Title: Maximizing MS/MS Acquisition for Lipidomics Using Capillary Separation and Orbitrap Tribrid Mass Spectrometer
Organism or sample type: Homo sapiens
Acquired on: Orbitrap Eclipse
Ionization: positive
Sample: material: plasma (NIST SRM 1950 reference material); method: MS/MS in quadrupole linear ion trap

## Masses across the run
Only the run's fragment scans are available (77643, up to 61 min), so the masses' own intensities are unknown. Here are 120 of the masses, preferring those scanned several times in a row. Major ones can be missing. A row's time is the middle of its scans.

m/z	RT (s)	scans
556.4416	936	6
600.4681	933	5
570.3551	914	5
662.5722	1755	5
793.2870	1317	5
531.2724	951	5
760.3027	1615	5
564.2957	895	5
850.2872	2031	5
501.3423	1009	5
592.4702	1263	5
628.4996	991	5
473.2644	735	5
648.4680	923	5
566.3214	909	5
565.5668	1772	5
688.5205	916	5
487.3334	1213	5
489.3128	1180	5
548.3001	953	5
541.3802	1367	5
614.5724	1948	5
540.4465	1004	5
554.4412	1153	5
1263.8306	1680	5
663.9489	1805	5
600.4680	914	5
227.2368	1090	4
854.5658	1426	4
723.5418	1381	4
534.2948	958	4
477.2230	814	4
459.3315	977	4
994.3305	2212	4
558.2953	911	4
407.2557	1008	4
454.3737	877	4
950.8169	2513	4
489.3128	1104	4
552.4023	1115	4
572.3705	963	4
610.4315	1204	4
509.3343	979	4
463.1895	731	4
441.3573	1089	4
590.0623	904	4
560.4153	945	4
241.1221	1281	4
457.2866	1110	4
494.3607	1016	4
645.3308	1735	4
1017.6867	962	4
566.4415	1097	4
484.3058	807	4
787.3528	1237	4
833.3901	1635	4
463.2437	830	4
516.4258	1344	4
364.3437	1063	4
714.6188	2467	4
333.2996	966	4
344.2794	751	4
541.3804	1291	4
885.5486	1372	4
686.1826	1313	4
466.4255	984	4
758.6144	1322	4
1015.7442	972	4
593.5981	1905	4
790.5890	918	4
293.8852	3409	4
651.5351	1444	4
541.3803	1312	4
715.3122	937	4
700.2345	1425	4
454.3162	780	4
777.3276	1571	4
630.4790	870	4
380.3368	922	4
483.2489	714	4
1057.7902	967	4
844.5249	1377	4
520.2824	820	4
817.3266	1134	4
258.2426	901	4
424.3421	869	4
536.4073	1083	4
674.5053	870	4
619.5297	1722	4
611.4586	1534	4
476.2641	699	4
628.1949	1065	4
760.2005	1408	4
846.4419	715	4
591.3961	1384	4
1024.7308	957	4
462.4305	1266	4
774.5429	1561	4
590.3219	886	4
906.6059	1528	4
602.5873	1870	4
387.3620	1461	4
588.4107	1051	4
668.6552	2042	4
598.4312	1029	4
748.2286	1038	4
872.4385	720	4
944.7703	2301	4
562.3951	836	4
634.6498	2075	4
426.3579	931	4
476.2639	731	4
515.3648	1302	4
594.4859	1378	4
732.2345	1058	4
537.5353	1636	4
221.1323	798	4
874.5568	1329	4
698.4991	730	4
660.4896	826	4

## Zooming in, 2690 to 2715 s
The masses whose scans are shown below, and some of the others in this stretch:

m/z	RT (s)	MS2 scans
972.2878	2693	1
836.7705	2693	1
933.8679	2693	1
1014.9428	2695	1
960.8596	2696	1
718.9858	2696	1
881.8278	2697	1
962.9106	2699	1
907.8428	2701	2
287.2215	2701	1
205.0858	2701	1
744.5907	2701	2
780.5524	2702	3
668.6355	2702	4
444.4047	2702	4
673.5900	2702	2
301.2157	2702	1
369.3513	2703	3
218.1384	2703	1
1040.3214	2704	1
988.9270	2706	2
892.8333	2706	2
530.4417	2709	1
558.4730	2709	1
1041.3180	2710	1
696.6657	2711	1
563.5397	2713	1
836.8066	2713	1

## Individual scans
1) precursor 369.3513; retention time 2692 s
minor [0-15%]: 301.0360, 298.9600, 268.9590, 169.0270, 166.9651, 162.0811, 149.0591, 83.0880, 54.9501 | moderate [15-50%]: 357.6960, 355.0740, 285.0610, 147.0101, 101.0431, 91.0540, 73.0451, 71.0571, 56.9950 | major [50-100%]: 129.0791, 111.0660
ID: Ion formula probably C27H45+. May be an in-source fragment. Much of the strong signal is not assigned to this ion.

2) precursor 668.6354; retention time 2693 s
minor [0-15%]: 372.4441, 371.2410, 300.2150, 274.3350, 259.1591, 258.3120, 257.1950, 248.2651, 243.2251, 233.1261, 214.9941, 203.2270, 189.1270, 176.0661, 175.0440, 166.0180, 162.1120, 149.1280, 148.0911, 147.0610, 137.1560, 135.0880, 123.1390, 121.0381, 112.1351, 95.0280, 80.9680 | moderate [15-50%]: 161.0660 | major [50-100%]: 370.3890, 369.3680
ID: No confident formula. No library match.

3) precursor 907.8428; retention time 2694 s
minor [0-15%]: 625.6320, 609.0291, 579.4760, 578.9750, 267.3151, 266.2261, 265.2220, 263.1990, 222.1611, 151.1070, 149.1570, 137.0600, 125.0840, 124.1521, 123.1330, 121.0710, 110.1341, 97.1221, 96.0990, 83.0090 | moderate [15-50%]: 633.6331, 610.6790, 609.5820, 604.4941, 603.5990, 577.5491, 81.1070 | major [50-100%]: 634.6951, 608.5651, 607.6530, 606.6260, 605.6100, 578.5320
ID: Ion formula probably C56H111N2O6+. Another ion of the same compound would help confirm this.

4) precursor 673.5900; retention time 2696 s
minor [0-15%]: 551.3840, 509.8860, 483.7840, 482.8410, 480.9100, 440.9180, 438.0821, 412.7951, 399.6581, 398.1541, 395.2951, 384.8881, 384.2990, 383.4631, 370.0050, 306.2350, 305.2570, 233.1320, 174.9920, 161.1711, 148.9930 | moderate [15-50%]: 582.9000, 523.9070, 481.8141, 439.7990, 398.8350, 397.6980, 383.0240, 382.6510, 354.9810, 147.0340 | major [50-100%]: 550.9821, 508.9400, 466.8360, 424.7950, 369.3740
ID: Reads as inorganic or metal-containing ion.

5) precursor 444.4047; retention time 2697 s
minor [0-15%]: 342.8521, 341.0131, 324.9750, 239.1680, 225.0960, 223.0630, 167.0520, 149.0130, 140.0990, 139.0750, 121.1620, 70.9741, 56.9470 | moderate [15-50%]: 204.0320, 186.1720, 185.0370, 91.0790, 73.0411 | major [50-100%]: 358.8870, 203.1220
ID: Ion formula probably C26H54NO4+. Much of the strong signal is not assigned to this ion.

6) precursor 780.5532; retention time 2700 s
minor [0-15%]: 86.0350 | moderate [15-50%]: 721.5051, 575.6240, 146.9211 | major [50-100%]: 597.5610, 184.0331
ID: Likely the lipid PC 34:2 (C42H80NO8P, [M+Na]+). Another ion of the same compound would help confirm this.
Fragment ions: 597.5610 C41H73O2+

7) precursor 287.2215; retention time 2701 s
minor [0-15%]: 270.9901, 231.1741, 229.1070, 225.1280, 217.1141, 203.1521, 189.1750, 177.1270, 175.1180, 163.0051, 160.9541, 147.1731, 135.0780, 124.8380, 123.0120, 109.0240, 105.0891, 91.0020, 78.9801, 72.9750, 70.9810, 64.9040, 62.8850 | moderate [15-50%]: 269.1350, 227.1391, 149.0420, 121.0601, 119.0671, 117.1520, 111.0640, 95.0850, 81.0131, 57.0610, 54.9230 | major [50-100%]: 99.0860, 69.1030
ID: Ion formula probably C16H31O4+. Much of the strong signal is not assigned to this ion.

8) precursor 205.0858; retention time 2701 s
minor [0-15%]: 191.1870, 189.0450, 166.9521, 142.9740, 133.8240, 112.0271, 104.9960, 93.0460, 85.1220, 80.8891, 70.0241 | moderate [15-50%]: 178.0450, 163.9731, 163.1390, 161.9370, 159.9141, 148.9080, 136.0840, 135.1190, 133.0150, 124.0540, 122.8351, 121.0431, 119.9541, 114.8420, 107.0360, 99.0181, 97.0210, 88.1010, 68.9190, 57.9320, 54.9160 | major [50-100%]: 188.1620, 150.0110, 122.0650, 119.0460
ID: No confident formula. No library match.

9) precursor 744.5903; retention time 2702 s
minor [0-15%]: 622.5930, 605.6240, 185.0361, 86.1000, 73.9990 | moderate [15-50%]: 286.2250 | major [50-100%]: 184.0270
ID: Ion formula probably C42H83NO7P+. Class: Glycerophospholipids.
Fragment ions: 184.0270 C8H9O3P+•

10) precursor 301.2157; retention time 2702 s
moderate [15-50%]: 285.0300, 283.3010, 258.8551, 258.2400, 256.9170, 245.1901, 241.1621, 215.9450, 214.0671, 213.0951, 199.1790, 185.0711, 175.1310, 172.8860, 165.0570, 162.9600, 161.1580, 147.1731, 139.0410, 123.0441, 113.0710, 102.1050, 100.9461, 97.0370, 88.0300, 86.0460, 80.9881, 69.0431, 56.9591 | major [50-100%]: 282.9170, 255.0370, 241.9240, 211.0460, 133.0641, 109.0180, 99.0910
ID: No confident formula. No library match.

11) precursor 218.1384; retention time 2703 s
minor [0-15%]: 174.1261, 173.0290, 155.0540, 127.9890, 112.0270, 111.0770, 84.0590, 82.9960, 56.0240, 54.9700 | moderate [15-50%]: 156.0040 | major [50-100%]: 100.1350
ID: Ion formula probably C10H20NO4+. This scan alone may not settle the call. Much of the strong signal is not assigned to this ion.

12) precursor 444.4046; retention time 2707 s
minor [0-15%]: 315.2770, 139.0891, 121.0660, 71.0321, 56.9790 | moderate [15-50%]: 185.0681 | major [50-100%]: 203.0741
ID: Ion formula probably C26H54NO4+. This scan alone may not settle the call.

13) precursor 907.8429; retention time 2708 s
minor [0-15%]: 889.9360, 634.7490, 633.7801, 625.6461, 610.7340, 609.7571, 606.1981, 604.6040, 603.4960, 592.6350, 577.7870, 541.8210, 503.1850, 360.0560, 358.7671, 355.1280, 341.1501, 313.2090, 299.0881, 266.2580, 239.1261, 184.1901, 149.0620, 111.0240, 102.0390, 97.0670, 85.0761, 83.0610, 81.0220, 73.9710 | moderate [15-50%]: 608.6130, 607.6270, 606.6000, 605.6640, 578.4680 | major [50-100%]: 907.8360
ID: Ion formula probably C56H111N2O6+. Another ion of the same compound would help confirm this.

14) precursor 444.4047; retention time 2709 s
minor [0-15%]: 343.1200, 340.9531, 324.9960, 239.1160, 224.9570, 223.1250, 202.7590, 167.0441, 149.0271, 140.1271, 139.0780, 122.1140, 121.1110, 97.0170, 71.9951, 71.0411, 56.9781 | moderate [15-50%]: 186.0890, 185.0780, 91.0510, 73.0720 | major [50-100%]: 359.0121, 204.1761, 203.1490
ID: Composition C26H54NO4+; not identified further. This scan alone may not settle the call. Much of the strong signal is not assigned to this ion.

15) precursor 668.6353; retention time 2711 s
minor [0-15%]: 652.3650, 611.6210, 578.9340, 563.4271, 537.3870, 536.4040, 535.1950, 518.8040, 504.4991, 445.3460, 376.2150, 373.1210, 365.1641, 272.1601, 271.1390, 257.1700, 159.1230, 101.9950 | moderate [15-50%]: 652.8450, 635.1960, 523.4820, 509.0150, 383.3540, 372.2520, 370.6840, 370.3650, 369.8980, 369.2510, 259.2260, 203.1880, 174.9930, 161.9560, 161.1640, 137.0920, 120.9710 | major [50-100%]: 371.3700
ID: No confident formula. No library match.

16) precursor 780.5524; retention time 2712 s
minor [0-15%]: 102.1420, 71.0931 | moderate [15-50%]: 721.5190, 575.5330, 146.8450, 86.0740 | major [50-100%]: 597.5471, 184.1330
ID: Likely formula C42H80NO8P ([M+Na]+, ion C42H80NNaO8P+). Class: Glycerophospholipids. This scan alone may not settle the call.
Fragment ions: 184.1330 C10H18NO2+

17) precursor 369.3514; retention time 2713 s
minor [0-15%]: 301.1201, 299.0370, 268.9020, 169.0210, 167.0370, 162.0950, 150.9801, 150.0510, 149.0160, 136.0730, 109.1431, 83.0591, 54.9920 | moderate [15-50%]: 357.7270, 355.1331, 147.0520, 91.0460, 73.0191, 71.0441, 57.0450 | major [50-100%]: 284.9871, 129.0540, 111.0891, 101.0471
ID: Ion formula probably C27H45+. May be an in-source fragment. Much of the strong signal is not assigned to this ion.

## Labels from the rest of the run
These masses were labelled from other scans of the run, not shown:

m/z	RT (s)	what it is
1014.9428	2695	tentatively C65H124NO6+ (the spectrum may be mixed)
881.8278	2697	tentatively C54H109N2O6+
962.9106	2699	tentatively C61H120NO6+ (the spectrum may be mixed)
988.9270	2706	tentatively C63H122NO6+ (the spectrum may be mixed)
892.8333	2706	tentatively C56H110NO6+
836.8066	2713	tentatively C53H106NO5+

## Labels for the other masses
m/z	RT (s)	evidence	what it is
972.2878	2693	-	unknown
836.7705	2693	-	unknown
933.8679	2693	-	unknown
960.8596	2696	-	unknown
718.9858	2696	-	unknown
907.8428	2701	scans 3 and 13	tentatively C56H111N2O6+
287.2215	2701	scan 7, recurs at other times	tentatively C16H31O4+ (the spectrum may be mixed) (perhaps background, or a peak's tail)
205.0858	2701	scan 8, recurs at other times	unknown (perhaps background, or a peak's tail)
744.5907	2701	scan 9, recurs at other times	tentatively C42H83NO7P+ (perhaps background, or a peak's tail)
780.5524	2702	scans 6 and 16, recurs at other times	likely PC 34:2, C42H80NO8P [M+Na]+ (perhaps background, or a peak's tail)
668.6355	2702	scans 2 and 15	unknown
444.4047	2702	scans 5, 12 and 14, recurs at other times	tentatively C26H54NO4+ (the spectrum may be mixed) (perhaps background, or a peak's tail)
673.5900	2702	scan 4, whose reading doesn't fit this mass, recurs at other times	unknown (perhaps background, or a peak's tail)
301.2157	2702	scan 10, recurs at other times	unknown (perhaps background, or a peak's tail)
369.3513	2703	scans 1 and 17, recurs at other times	tentatively C27H45+ (the spectrum may be mixed) (perhaps background, or a peak's tail)
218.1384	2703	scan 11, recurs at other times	tentatively C10H20NO4+ (the spectrum may be mixed) (perhaps background, or a peak's tail)
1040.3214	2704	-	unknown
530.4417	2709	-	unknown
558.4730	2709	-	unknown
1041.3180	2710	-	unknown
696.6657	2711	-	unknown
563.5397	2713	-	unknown